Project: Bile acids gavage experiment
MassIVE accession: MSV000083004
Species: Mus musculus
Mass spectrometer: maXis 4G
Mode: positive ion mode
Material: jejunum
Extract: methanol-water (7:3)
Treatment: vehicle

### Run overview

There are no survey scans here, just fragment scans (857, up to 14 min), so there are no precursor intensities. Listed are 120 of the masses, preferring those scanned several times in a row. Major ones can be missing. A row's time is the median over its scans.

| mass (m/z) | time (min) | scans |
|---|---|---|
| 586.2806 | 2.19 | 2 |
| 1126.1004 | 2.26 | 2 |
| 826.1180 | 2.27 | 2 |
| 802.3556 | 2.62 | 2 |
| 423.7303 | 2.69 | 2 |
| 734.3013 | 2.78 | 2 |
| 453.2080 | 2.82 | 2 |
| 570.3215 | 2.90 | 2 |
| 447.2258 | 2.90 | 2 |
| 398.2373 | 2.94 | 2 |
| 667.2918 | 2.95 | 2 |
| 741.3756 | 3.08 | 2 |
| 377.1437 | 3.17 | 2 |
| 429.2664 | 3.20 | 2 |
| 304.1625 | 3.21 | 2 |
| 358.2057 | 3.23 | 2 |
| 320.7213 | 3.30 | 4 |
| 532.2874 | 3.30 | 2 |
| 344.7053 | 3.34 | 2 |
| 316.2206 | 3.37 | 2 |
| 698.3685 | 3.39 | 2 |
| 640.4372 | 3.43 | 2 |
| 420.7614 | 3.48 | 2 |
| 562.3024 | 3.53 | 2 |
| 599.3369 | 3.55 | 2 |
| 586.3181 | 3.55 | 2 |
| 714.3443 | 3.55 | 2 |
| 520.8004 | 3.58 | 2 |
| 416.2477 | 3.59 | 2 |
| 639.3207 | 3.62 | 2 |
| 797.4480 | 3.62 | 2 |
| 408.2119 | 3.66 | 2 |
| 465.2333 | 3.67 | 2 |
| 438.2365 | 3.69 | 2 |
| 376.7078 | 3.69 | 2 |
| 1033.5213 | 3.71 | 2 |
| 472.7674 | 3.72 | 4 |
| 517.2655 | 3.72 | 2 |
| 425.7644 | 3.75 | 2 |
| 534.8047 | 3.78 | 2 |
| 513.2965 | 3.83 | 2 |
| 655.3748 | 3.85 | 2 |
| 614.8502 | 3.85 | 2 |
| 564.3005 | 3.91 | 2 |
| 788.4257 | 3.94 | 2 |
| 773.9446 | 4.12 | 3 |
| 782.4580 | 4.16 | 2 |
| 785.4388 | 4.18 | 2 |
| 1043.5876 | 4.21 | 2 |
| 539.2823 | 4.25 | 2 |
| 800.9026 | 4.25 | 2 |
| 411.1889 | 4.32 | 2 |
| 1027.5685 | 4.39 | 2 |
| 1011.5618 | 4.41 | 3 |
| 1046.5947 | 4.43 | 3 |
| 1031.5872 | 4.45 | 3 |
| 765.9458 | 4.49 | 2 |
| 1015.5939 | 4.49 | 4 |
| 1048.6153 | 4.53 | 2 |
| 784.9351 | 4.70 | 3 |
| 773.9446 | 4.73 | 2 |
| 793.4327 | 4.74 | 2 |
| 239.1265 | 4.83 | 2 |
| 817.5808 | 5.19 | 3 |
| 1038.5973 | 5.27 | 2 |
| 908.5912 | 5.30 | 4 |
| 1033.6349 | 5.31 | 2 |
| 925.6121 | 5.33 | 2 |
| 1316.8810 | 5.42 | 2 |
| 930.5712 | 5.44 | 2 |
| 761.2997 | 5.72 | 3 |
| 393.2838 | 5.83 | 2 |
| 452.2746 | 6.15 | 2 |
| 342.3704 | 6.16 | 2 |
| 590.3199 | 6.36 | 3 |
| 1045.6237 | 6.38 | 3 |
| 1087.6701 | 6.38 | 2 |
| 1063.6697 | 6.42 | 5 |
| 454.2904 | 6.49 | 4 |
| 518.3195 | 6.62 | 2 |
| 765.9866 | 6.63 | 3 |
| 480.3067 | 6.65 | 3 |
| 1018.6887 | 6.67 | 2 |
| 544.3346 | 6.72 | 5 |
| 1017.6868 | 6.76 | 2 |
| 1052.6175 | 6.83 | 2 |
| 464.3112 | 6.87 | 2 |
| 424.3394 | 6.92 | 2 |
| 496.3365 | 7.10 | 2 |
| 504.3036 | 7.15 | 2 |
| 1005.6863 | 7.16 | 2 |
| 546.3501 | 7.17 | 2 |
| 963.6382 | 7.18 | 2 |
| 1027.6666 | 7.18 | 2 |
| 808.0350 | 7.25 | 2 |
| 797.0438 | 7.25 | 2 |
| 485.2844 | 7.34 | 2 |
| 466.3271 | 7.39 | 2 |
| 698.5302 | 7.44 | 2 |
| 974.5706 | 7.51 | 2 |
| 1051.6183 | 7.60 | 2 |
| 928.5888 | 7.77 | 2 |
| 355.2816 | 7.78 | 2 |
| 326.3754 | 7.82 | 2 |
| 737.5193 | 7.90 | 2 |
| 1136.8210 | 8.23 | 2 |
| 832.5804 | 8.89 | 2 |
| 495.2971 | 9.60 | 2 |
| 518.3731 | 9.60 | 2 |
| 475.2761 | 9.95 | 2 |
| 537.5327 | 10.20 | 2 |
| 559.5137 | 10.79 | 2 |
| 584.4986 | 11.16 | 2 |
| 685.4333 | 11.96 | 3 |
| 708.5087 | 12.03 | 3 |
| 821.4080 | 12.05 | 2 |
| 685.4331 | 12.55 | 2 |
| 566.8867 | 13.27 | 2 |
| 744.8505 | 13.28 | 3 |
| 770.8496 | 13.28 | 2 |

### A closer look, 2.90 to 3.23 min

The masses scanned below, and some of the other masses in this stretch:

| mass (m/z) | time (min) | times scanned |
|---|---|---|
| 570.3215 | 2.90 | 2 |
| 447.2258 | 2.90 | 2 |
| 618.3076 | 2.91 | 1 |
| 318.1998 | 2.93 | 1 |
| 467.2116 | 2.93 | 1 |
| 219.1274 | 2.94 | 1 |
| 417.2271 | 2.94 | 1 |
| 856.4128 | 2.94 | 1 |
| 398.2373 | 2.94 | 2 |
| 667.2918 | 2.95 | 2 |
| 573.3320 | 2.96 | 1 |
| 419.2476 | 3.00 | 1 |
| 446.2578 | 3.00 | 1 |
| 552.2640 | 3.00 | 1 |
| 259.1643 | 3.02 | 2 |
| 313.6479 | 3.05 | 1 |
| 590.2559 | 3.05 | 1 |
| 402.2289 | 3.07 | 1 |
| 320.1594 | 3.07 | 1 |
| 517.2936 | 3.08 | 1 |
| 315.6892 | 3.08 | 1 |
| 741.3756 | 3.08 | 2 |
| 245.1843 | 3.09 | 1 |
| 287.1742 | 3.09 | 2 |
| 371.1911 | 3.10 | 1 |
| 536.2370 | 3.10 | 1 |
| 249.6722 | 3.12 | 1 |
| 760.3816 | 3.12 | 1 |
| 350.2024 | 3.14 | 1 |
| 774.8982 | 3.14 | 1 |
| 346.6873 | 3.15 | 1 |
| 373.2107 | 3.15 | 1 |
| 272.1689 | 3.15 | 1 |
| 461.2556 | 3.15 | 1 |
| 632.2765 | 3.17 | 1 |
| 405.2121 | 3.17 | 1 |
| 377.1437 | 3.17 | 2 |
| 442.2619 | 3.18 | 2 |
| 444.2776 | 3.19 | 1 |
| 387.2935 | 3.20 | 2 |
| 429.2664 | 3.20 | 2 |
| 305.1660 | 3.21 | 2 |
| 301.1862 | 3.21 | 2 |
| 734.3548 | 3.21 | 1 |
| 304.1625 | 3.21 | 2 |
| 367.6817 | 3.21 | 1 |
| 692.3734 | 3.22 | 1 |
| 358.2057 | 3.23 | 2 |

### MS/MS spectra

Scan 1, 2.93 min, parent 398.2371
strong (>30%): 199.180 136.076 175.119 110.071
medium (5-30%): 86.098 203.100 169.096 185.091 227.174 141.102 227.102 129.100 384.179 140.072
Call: Fragments with one fitting formula: 141.102 C7H13N2O+, 136.076 C8H10NO+, 110.071 C5H8N3+. Often a marker: 136.076 (tyrosine immonium), 110.071 (histidine immonium); isomers are possible.

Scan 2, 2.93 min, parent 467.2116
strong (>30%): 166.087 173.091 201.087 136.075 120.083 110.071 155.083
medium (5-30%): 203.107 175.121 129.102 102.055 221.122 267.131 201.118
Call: Ion formula probably C21H31N4O8+. Confidence 0.59.
Ranked candidates for C21H30N4O8 [M+H]+:
- CC(N)C(=O)NC(CCC(=O)O)C(=O)NC(C(=O)NC(Cc1ccccc1)C(=O)O)C(C)O, p=23%
- other, p=77%

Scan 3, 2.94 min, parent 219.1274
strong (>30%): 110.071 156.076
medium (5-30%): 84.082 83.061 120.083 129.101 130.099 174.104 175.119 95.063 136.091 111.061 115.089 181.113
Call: Fragments with one fitting formula: 83.061 C4H7N2+.

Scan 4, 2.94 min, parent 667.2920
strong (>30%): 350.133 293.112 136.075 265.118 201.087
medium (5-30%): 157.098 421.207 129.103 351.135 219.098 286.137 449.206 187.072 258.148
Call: Likely formula C29H42N6O12 ([M+H]+, ion C29H43N6O12+). Confidence 0.88.
Ranked candidates for C29H42N6O12 [M+H]+:
- CC(NC(=O)C(CCC(=O)O)NC(=O)C(NC(=O)CNC(=O)C(CCC(=O)O)NC(=O)C(N)Cc1ccc(O)cc1)C(C)C)C(=O)O (in silico), p=18%
- other, p=82%

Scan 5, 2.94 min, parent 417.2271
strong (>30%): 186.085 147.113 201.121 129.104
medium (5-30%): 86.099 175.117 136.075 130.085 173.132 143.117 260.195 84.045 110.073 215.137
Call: Fragments with one fitting formula: 173.132 C13H17+, 84.045 C4H6NO+. Often a marker: 84.045 (glutamate or glutamine fragment); isomers are possible.

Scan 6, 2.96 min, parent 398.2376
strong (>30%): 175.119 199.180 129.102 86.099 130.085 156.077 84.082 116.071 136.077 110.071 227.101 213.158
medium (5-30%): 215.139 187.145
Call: Fragments with one fitting formula: 156.077 C6H10N3O2+, 116.071 C5H10NO2+, 110.071 C5H8N3+. Often a marker: 110.071 (histidine immonium); isomers are possible.

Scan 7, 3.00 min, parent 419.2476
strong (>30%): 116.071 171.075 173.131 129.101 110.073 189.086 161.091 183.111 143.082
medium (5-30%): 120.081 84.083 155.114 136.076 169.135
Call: Tentatively CC(C)CC(NC(=O)C(NC(=O)C(NC(=O)C(N)CO)C(C)O)C(C)C)C(=O)O or a related isomer (C18H34N4O7, [M+H]+). A better scan would help confirm this. Confidence 0.50.
Ranked candidates for C18H34N4O7 [M+H]+:
- CC(C)CC(NC(=O)C(NC(=O)C(NC(=O)C(N)CO)C(C)O)C(C)C)C(=O)O, p=18%
- CCC(C)C(NC(=O)C(NC(=O)C(NC(=O)C(N)CO)C(C)O)C(C)C)C(=O)O (in silico), p=3%
- other, p=79%

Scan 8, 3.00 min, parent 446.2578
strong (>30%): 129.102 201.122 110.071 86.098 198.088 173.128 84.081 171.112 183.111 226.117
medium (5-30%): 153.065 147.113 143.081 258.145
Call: Fragments with one fitting formula: 147.113 C6H15N2O2+, 129.102 C6H13N2O+, 110.071 C5H8N3+, 84.081 C5H10N+. Often a marker: 110.071 (histidine immonium), 84.081 (lysine or pipecolate immonium); isomers are possible.

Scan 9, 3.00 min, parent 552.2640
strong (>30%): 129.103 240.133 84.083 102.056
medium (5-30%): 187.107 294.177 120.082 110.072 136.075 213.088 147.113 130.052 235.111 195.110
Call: Fragments with one fitting formula: 129.103 C6H13N2O+.

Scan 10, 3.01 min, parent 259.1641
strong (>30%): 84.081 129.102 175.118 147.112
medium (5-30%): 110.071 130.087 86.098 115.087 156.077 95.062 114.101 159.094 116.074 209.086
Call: Assigned product ions: 147.112 C6H15N2O2+, 129.102 C6H13N2O+, 115.087 C5H11N2O+, 84.081 C5H10N+. Likely formula C12H22N2O4 ([M+H]+, ion C12H23N2O4+).

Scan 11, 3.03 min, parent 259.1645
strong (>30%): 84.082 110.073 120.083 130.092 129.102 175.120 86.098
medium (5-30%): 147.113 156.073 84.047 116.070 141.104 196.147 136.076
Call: Ion formula probably C12H23N2O4+. A better scan would help confirm this. Much of the strong signal is not assigned to this ion.

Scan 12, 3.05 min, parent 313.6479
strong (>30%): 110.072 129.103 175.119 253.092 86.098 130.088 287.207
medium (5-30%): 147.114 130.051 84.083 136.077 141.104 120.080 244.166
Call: Not annotated.

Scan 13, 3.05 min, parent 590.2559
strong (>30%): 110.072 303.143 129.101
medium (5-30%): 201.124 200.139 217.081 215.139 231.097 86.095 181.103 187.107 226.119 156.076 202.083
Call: Likely formula C26H35N7O9 ([M+H]+, ion C26H36N7O9+). Confidence 0.89. Class: Polypeptides. A better scan would help confirm this.
Ranked candidates for C26H35N7O9 [M+H]+:
- CC(NC(=O)C(CO)NC(=O)C(N)CCC(=O)O)C(=O)NC(Cc1cnc[nH]1)C(=O)NC(Cc1ccccc1)C(=O)O (in silico), p=17%
- other, p=83%

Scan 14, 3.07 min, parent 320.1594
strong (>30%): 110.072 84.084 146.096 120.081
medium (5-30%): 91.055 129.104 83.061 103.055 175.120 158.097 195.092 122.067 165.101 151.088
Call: Fragments with one fitting formula: 158.097 C11H12N+, 146.096 C10H12N+, 120.081 C8H10N+, 83.061 C4H7N2+. Often a marker: 120.081 (phenylalanine immonium); isomers are possible.

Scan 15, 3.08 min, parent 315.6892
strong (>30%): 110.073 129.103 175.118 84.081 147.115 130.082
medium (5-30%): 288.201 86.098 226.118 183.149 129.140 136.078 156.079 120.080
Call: Fragments with one fitting formula: 84.081 C5H10N+. Often a marker: 84.081 (lysine or pipecolate immonium); isomers are possible.

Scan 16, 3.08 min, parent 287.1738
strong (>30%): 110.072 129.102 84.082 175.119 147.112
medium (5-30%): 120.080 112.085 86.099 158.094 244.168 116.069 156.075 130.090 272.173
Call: Fragment formulas: 147.112 C6H15N2O2+, 129.102 C6H13N2O+, 120.080 C8H10N+. Ion formula probably C17H23N2O2+. Much of the strong signal is not assigned to this ion.

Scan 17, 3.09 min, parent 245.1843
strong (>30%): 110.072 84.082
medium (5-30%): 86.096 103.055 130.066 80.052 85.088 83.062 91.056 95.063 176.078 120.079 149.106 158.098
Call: Ion formula probably C12H25N2O3+. Confidence 0.56.

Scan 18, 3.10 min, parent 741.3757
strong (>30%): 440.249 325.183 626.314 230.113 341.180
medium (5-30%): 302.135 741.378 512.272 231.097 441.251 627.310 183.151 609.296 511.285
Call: Fragments: 325.183 C10H25N6O6+, 231.097 C9H15N2O5+, 230.113 C9H16N3O4+. Ion formula probably C32H53N8O12+. Confidence 0.70.

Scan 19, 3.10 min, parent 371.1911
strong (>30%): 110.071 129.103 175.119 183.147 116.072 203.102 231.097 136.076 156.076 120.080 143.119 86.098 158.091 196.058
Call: Fragments with one fitting formula: 129.103 C6H13N2O+, 120.080 C8H10N+, 110.071 C5H8N3+. Often a marker: 120.080 (phenylalanine immonium), 110.071 (histidine immonium); isomers are possible.

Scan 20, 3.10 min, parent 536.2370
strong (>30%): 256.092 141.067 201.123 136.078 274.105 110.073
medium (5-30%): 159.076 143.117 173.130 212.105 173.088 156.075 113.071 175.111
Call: Fragments with one fitting formula: 113.071 C5H9N2O+.

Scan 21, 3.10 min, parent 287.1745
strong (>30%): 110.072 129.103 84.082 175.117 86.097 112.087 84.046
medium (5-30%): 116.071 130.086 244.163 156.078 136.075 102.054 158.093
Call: Fragments with one fitting formula: 129.103 C6H13N2O+, 116.071 C5H10NO2+, 112.087 C5H10N3+, 102.054 C4H8NO2+, 86.097 C5H12N+. Often a marker: 86.097 (leucine or isoleucine immonium); isomers are possible.

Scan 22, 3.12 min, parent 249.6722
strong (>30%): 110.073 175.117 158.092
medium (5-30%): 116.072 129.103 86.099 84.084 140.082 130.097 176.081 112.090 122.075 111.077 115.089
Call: Unassigned.

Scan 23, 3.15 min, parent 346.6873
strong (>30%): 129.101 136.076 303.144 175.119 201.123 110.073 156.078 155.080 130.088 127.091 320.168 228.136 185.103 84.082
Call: Fragments with one fitting formula: 136.076 C8H10NO+. Often a marker: 136.076 (tyrosine immonium); isomers are possible.

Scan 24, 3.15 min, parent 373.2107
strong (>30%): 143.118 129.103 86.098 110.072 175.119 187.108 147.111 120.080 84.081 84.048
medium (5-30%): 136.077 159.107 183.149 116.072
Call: Fragments with one fitting formula: 129.103 C6H13N2O+, 120.080 C8H10N+, 84.081 C5H10N+. Often a marker: 120.080 (phenylalanine immonium), 84.081 (lysine or pipecolate immonium); isomers are possible.

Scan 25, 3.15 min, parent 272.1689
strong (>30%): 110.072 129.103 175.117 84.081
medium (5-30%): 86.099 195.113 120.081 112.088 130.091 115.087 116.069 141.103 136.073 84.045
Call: Fragments with one fitting formula: 129.103 C6H13N2O+, 115.087 C5H11N2O+, 84.081 C5H10N+, 84.045 C4H6NO+. Often a marker: 84.081 (lysine or pipecolate immonium); isomers are possible.

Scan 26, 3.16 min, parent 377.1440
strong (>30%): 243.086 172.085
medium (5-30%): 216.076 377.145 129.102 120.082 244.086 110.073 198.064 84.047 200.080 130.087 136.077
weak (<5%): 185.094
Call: Likely Riboflavin, Cc1cc2nc3c(=O)[nH]c(=O)nc-3n(CC(O)C(O)C(O)CO)c2cc1C (C17H20N4O6, [M+H]+). Confidence 0.89. Class: Pteridines and derivatives.
Ranked candidates for C17H20N4O6 [M+H]+:
- Riboflavin, Cc1cc2nc3c(=O)[nH]c(=O)nc-3n(CC(O)C(O)C(O)CO)c2cc1C, p=89%
- other, p=11%

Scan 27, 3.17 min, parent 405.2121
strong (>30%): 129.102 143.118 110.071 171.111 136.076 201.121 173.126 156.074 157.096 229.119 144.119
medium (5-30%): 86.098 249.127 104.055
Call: Ion formula probably C20H29N4O5+. Confidence 0.51.

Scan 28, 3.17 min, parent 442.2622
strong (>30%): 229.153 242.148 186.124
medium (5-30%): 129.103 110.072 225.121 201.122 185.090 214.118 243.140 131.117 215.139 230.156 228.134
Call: Likely formula C20H35N5O6 ([M+H]+, ion C20H36N5O6+). A better scan would help confirm this. Confidence 0.85.
Ranked candidates for C20H35N5O6 [M+H]+:
- CCC(C)C(NC(=O)C1CCCN1C(=O)C(NC(=O)C(N)CC(N)=O)C(C)C)C(=O)O (in silico), p=9%
- CC(C)CC(NC(=O)C1CCCN1C(=O)C(NC(=O)C(N)CC(N)=O)C(C)C)C(=O)O (in silico), p=6%
- other, p=85%

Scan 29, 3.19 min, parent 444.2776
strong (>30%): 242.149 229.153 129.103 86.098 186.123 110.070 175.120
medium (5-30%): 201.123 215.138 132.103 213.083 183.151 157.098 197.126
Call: Fragments with one fitting formula: 129.103 C6H13N2O+.

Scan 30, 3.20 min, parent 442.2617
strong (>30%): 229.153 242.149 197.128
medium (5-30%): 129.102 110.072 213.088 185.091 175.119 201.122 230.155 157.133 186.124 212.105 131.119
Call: Likely formula C20H35N5O6 ([M+H]+, ion C20H36N5O6+). A better scan would help confirm this. Confidence 0.79.
Ranked candidates for C20H35N5O6 [M+H]+:
- CCC(C)C(NC(=O)C1CCCN1C(=O)C(NC(=O)C(N)CC(N)=O)C(C)C)C(=O)O (in silico), p=8%
- CC(C)CC(NC(=O)C1CCCN1C(=O)C(NC(=O)C(N)CC(N)=O)C(C)C)C(=O)O (in silico), p=5%
- other, p=87%

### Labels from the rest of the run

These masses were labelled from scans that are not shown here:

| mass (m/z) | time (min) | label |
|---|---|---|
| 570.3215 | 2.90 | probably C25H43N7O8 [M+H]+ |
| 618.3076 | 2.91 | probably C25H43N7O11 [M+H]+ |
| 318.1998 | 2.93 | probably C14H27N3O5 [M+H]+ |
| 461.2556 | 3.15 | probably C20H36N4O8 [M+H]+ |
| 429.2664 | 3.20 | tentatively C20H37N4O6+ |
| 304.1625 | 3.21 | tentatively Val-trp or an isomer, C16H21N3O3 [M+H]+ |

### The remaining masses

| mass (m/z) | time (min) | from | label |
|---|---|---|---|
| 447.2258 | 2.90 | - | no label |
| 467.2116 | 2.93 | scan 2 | tentatively C21H31N4O8+ |
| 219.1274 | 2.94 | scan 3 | no label |
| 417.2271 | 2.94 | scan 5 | no label |
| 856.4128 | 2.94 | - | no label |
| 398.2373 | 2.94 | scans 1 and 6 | no label |
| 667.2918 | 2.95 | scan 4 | probably C29H42N6O12 [M+H]+ |
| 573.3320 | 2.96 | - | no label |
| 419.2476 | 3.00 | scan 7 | tentatively CC(C)CC(NC(=O)C(NC(=O)C(NC(=O)C(N)CO)C(C)O)C(C)C)C(=O)O or an isomer, C18H34N4O7 [M+H]+ |
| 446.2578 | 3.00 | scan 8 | no label |
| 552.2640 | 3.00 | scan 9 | no label |
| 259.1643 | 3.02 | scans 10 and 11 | probably C12H22N2O4 [M+H]+ |
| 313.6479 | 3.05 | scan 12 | no label |
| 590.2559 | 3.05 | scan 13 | probably C26H35N7O9 [M+H]+ |
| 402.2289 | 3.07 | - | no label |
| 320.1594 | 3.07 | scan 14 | no label |
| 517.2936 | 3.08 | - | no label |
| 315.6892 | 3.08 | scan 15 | no label |
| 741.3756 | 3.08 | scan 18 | tentatively C32H53N8O12+ |
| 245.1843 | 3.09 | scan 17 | tentatively C12H25N2O3+ |
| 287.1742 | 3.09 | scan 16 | tentatively C17H23N2O2+ (the spectrum may be mixed) |
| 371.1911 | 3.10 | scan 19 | no label |
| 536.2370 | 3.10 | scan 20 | no label |
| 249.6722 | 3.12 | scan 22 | no label |
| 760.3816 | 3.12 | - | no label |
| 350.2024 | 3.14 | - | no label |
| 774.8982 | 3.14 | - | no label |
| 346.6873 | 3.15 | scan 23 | no label |
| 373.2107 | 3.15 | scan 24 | no label |
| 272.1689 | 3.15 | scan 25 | no label |
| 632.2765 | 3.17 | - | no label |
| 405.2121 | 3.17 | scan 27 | tentatively C20H29N4O5+ |
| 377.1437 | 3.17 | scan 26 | likely Riboflavin, C17H20N4O6 [M+H]+ |
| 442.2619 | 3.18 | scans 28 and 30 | probably C20H35N5O6 [M+H]+ |
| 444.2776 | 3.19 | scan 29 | no label |
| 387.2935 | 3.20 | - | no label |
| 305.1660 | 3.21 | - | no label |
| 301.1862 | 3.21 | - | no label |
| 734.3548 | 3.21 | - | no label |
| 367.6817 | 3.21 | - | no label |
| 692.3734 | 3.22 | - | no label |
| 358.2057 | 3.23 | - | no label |